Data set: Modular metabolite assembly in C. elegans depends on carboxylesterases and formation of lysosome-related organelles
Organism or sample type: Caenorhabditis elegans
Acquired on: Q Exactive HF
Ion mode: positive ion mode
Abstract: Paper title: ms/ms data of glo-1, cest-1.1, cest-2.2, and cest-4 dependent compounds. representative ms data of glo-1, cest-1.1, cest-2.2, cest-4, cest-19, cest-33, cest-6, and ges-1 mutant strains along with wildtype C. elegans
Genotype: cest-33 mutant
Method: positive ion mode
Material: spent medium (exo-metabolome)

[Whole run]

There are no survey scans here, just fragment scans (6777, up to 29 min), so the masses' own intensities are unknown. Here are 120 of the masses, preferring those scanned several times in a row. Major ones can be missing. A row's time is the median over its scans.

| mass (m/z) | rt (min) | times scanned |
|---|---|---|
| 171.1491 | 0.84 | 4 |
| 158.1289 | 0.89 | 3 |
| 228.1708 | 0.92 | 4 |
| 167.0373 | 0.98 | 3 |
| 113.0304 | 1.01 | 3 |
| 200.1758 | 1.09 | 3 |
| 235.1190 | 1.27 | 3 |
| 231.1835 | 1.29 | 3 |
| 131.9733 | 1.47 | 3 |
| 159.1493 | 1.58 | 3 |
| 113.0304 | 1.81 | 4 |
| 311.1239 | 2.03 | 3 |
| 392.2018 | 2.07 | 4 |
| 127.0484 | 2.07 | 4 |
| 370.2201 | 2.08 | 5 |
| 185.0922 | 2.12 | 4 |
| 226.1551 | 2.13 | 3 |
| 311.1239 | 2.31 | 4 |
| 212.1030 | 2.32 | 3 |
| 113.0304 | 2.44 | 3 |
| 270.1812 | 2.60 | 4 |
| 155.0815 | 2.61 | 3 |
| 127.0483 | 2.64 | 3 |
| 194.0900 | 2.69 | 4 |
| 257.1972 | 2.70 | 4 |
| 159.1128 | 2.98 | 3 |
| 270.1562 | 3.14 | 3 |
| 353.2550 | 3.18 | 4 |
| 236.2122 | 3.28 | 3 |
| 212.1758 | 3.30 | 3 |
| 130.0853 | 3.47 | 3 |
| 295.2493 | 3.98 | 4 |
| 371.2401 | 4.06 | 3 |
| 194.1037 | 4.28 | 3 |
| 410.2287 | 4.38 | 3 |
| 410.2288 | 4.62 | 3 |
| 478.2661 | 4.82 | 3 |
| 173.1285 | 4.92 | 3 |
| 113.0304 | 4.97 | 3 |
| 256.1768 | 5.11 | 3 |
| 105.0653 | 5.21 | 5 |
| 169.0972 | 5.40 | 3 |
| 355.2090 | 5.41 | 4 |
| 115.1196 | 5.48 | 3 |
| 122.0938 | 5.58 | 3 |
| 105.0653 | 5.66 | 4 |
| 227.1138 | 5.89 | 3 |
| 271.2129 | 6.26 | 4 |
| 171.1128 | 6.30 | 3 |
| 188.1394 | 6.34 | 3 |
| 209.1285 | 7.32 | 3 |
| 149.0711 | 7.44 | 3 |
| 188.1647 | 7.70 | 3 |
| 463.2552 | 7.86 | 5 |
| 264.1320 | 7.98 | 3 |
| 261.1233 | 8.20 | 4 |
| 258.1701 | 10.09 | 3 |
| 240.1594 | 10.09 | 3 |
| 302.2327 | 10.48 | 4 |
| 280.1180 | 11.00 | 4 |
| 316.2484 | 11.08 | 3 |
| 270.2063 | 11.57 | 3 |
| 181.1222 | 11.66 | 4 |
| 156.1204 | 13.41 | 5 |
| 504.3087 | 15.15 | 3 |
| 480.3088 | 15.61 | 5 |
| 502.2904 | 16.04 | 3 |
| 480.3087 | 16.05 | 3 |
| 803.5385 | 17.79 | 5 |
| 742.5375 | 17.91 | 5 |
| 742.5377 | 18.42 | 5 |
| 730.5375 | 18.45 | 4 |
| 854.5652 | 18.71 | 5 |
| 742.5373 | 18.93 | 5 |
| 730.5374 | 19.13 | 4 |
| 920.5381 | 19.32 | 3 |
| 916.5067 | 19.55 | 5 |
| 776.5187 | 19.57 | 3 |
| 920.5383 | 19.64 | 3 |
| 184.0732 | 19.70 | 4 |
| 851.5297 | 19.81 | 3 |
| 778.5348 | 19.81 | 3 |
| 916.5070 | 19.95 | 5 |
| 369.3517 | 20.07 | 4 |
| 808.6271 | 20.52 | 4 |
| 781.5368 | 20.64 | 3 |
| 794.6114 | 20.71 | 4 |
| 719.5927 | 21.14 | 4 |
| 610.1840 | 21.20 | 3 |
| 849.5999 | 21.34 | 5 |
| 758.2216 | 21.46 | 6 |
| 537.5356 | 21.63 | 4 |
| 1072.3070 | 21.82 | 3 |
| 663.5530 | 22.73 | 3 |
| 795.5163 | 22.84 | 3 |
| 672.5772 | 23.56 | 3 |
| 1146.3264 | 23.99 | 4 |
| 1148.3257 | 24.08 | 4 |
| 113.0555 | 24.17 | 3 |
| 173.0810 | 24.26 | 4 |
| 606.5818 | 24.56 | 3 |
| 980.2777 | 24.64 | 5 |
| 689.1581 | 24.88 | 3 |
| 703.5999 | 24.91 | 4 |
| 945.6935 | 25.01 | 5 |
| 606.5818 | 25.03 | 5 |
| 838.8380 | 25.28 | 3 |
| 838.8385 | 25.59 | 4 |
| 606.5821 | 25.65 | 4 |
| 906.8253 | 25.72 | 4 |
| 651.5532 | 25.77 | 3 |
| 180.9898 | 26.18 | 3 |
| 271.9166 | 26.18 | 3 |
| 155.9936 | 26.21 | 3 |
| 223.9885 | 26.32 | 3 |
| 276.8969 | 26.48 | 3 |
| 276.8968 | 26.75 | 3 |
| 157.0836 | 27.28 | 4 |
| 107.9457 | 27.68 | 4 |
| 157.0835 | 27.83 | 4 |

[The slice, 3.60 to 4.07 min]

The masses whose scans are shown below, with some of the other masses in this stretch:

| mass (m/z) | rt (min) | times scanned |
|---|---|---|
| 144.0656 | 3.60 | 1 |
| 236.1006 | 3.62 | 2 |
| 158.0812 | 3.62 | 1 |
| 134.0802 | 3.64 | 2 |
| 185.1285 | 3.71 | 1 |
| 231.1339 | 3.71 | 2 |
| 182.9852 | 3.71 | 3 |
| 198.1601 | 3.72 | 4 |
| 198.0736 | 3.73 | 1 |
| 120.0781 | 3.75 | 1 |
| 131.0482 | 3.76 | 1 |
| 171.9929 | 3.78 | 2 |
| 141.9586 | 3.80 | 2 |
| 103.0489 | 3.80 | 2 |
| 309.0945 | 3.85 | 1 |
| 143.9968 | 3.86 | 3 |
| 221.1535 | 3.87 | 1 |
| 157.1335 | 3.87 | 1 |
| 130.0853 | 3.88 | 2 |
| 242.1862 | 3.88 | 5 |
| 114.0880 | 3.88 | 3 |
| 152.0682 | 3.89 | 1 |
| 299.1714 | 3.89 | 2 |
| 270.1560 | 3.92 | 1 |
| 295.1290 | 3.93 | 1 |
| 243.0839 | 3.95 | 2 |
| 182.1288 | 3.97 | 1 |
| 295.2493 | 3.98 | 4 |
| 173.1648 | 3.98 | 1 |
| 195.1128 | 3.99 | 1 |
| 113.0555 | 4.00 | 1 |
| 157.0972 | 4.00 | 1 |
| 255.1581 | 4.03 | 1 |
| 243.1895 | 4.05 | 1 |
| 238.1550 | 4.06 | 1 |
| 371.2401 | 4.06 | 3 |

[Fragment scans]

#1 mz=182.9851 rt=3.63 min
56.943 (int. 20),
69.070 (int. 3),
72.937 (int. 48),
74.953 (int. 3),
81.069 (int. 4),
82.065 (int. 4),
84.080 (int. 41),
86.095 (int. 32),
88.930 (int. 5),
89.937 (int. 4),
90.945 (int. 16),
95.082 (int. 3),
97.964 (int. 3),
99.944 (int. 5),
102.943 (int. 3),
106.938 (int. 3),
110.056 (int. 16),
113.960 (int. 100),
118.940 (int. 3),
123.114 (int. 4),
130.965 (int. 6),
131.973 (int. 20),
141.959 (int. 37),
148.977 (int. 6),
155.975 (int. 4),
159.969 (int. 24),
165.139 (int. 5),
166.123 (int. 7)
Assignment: Likely inorganic or metal-containing ion. A better scan would help confirm this.

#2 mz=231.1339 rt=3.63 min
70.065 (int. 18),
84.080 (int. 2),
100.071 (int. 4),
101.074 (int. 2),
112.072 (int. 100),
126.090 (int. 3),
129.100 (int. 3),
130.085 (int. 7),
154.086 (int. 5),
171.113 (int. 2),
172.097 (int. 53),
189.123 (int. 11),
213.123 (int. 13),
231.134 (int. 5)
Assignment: Ion C10H19N2O4+, likely [M+H]+ of C10H18N2O4; structure open.

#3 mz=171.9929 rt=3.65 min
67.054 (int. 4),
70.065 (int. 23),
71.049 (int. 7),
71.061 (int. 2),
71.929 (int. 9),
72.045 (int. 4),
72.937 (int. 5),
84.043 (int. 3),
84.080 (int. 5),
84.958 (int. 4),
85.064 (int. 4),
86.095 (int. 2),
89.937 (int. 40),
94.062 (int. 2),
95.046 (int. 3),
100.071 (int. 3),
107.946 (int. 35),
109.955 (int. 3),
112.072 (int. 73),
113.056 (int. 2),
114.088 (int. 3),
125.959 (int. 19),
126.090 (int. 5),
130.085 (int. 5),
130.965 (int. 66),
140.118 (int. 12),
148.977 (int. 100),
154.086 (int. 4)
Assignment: Probably not a sample metabolite as such: iron adduct ion, FeC4H8N2O2+.

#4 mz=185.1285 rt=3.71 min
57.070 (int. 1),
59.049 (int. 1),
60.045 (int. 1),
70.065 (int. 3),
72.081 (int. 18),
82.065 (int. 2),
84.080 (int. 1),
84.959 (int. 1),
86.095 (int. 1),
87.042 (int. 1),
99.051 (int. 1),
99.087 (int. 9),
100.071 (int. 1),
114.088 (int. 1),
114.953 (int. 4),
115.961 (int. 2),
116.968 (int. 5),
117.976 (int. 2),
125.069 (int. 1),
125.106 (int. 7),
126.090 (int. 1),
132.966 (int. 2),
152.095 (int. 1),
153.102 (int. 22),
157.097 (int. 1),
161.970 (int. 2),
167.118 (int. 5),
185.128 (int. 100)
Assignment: Ion formula probably C9H17N2O2+.
Peak assignments: 185.128 C9H17N2O2+ (precursor); 167.118 C9H15N2O+ loss of H2O; 157.097 C7H13N2O2+ loss of C2H4; 153.102 C8H13N2O+ loss of CH4O; 84.080 C5H10N+; 82.065 C5H8N+; 72.081 C4H10N+; 70.065 C4H8N+; 60.045 C2H6NO+

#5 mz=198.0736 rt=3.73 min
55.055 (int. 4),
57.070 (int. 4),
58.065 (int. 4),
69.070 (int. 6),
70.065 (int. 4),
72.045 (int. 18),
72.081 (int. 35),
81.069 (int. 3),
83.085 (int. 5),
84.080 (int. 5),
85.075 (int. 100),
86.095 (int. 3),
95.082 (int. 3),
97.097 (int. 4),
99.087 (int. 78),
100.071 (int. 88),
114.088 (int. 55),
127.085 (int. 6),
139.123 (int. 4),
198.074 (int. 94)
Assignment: Ion formula probably C7H13NNaO4+. Another ion of the same compound would help confirm this.

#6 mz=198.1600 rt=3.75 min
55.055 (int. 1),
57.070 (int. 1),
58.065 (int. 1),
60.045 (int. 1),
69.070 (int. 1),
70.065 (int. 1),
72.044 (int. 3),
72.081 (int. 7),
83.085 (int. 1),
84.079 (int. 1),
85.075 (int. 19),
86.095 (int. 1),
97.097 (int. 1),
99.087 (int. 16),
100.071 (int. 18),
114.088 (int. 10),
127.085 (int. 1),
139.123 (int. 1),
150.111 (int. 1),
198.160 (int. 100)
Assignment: Ion formula probably C10H20N3O+.

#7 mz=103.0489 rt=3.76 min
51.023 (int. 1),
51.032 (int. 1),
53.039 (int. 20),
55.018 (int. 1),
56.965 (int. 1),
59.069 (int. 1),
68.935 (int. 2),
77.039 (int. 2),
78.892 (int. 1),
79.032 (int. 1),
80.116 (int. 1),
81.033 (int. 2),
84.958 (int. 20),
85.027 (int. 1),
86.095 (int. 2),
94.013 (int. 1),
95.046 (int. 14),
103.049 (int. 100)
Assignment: Unknown.

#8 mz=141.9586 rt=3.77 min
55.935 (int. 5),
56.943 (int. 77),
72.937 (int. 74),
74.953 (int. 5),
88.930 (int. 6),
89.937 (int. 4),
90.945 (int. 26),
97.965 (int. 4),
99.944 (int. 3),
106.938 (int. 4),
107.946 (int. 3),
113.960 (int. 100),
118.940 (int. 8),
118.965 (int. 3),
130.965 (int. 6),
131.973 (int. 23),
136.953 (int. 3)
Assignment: Likely inorganic or metal-containing ion.

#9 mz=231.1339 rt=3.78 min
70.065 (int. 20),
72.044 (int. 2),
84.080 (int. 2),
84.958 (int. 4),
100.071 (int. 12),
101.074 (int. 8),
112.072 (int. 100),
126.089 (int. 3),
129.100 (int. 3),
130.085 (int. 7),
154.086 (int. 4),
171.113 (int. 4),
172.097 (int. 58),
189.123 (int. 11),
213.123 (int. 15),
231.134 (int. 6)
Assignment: Ion C10H19N2O4+, likely [M+H]+ of C10H18N2O4; structure open.

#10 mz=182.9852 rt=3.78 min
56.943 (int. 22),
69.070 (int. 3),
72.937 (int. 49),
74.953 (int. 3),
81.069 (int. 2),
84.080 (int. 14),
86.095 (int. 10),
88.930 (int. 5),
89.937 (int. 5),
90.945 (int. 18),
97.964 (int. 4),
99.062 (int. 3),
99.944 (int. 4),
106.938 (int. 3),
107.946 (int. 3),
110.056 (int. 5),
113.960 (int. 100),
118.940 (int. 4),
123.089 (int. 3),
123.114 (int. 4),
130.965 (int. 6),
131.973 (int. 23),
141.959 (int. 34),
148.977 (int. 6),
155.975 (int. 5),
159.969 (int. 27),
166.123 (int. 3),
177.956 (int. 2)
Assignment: Likely inorganic or metal-containing ion.

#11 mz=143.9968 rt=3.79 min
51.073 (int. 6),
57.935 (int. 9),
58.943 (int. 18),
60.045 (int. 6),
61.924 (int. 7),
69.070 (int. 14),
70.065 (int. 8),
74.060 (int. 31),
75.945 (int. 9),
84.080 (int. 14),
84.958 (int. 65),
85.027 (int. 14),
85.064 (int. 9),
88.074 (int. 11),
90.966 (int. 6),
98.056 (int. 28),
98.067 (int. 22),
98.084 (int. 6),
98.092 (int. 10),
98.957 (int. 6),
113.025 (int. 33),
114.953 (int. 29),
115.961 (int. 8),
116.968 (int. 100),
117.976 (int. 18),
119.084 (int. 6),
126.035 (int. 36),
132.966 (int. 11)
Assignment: Likely inorganic or metal-containing ion. A better scan would help confirm this.

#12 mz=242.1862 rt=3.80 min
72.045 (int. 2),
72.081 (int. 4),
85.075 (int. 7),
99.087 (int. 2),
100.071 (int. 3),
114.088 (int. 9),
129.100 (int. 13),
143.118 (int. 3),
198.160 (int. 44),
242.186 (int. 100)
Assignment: Low-mass fragments fit 143.118 C7H15N2O+, 72.081 C4H10N+.

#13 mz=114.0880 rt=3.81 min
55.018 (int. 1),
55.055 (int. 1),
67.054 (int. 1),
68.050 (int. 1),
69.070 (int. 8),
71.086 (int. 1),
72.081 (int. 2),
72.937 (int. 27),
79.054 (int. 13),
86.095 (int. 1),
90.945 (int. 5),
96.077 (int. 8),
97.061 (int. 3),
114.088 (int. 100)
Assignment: Precursor loses NH3 to 97.061, H2O to 96.077.

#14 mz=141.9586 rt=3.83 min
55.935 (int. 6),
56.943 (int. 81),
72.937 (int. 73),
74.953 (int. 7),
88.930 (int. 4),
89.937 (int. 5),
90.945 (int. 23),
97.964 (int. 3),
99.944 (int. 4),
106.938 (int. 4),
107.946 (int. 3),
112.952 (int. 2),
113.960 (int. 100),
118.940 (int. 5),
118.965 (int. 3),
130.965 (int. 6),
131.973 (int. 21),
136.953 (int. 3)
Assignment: Likely inorganic or metal-containing ion.

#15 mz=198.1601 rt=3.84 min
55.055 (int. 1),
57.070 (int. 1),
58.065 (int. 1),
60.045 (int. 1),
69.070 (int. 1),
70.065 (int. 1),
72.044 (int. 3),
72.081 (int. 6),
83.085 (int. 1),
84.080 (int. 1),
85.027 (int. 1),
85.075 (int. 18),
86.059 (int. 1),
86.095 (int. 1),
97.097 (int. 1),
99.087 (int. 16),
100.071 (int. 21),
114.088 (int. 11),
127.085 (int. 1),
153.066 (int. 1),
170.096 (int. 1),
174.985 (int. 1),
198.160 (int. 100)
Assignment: Ion formula probably C10H20N3O+.

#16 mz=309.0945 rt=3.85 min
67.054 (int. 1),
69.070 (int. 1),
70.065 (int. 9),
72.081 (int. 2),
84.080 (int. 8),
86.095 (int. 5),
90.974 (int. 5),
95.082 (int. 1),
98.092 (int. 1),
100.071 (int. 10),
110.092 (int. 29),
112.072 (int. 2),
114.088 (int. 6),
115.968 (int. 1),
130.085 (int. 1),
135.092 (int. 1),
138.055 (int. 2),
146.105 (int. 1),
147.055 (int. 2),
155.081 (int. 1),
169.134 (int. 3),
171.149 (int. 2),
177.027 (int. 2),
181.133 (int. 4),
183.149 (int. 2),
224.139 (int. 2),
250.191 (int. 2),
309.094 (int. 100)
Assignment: Low-mass fragments fit 72.081 C4H10N+, 70.065 C4H8N+. Possible markers: 70.065 (proline immonium).

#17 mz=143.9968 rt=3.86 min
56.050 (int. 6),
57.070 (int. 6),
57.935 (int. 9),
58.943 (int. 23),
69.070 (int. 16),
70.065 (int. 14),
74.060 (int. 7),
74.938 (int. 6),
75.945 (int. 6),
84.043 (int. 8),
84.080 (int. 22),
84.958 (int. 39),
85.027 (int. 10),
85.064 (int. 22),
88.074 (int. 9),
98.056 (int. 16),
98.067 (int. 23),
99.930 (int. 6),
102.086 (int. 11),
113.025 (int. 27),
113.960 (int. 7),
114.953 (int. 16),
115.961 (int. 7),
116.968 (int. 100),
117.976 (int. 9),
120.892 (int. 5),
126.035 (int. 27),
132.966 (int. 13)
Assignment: Likely inorganic or metal-containing ion. A better scan would help confirm this.

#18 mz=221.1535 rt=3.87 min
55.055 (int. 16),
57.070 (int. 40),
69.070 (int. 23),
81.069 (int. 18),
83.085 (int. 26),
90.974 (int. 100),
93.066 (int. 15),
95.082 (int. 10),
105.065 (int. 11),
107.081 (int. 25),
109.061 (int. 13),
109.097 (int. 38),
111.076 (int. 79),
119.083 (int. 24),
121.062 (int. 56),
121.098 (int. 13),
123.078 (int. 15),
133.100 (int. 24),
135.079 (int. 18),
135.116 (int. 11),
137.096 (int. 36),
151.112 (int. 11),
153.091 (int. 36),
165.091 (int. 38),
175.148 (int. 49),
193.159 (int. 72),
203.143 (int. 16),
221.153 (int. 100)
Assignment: Ion C14H21O2+, likely [M+H]+ of C14H20O2; structure open.
Peak assignments: 221.153 C14H21O2+ (precursor); 203.143 C14H19O+ loss of H2O; 193.159 C13H21O+ loss of CO; 175.148 C13H19+ loss of CH2O2; 165.091 C10H13O2+ loss of C4H8; 153.091 C9H13O2+ loss of C5H8; 151.112 C10H15O+ loss of C4H6O; 137.096 C9H13O+ loss of C5H8O; 135.116 C10H15+ loss of C4H6O2; 135.079 C9H11O+ loss of C5H10O; 133.100 C10H13+ loss of C4H8O2; 83.085 C6H11+; 81.069 C6H9+; 69.070 C5H9+; 57.070 C4H9+; 55.055 C4H7+
Ranked candidates for C14H20O2 [M+H]+: 2,6-Di-tert-butyl-1,4-benzoquinone, CC(C)(C)C1=CC(=O)C=C(C(C)(C)C)C1=O: 22%; 3,5-Di-tert-butyl-o-benzoquinone, CC(C)(C)C1=CC(=O)C(=O)C(C(C)(C)C)=C1: 7%; CC(C)(C)C1=CC(=O)C(C(C)(C)C)=CC1=O: 5%; something else: 66%

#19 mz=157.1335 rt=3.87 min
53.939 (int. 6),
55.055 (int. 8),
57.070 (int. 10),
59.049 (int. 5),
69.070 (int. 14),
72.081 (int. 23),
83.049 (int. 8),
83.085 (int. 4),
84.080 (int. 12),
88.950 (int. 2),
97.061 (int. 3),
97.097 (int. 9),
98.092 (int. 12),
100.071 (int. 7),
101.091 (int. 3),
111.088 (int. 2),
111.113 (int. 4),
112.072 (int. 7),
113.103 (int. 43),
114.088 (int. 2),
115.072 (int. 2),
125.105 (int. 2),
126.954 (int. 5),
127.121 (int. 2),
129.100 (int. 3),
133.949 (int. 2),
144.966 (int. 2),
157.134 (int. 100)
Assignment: Ion formula probably C8H17N2O+. This spectrum alone may not be enough to confirm it.

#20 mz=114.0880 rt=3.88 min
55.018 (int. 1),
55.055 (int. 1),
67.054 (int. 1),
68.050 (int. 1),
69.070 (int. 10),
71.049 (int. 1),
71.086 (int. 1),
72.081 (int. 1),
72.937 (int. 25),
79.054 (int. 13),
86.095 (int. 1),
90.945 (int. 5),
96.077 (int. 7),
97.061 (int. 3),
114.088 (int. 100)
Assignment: Precursor loses NH3 to 97.061, H2O to 96.077.

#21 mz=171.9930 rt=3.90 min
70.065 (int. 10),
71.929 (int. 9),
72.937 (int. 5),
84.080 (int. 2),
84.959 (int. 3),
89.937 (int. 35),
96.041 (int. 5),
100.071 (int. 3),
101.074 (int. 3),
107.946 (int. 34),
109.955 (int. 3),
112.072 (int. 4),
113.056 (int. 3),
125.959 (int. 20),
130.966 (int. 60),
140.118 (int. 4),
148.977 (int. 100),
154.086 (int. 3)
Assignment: Likely inorganic or metal-containing ion.

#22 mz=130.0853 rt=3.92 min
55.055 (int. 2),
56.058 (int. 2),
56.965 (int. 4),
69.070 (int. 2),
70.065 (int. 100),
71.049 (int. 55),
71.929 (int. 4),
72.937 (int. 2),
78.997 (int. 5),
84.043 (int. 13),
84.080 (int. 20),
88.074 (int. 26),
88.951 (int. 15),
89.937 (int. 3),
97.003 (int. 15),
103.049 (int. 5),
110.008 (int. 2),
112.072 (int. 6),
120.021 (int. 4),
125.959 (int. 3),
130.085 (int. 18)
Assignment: Ion formula C6H12NO2+; adduct and structure open.
Peak assignments: 130.085 C6H12NO2+ (precursor); 84.080 C5H10N+ loss of CH2O2; 84.043 C4H6NO+ loss of C2H6O; 71.049 C4H7O+ loss of C2H5NO; 70.065 C4H8N+ loss of C2H4O2
Ranked candidates for C6H11NO2 [M+H]+: 4-Acetamidobutanal, CC(=O)NCCCC=O: 10%; 1-(2-hydroxypyrrolidin-1-yl)ethanone, CC(=O)N1CCCC1O: 6%; (2,4-dimethyl-5H-1,3-oxazol-4-yl)methanol, CC1=NC(C)(CO)CO1: 5%; something else: 79%

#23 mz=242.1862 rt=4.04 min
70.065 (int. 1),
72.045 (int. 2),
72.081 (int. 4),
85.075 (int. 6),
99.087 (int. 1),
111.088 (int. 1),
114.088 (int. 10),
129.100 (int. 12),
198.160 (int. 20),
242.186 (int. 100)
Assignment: Low-mass fragments fit 72.081 C4H10N+, 72.045 C3H6NO+.

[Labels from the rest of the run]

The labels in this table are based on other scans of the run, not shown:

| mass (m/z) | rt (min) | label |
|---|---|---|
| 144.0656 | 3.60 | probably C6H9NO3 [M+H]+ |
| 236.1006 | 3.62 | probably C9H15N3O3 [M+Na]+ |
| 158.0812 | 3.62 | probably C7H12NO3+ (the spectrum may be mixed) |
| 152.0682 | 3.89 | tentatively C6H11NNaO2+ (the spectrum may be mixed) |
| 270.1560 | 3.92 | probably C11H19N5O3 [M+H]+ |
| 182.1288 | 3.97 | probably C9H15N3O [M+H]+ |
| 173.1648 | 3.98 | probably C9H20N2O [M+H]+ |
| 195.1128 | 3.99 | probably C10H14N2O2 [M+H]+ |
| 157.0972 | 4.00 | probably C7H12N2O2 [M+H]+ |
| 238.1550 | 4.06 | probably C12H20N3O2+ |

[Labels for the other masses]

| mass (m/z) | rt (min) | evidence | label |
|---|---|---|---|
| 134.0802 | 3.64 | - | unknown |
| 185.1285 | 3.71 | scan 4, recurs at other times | tentatively C9H17N2O2+ (perhaps background, or a peak's tail) |
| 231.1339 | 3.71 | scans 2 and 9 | probably C10H18N2O4 [M+H]+ |
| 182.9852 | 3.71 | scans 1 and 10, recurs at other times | probably an inorganic or metal-containing ion (perhaps background, or a peak's tail) |
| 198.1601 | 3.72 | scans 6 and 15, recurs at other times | tentatively C10H20N3O+ (perhaps background, or a peak's tail) |
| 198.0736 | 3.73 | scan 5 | tentatively C7H13NNaO4+ |
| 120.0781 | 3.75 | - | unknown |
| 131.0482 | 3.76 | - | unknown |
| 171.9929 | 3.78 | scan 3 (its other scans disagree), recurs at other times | probably an iron adduct ion (perhaps background, or a peak's tail) |
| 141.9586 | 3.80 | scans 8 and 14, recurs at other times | probably an inorganic or metal-containing ion (perhaps background, or a peak's tail) |
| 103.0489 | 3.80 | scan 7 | unknown |
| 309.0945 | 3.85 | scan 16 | unknown |
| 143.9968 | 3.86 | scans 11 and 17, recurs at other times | probably an inorganic or metal-containing ion (perhaps background, or a peak's tail) |
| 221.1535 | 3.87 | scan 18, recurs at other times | probably C14H20O2 [M+H]+ (perhaps background, or a peak's tail) |
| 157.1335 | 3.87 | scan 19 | tentatively C8H17N2O+ |
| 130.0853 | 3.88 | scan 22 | C6H12NO2+ |
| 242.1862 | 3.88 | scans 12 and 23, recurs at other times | unknown (perhaps background, or a peak's tail) |
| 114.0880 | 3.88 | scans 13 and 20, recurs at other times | unknown (perhaps background, or a peak's tail) |
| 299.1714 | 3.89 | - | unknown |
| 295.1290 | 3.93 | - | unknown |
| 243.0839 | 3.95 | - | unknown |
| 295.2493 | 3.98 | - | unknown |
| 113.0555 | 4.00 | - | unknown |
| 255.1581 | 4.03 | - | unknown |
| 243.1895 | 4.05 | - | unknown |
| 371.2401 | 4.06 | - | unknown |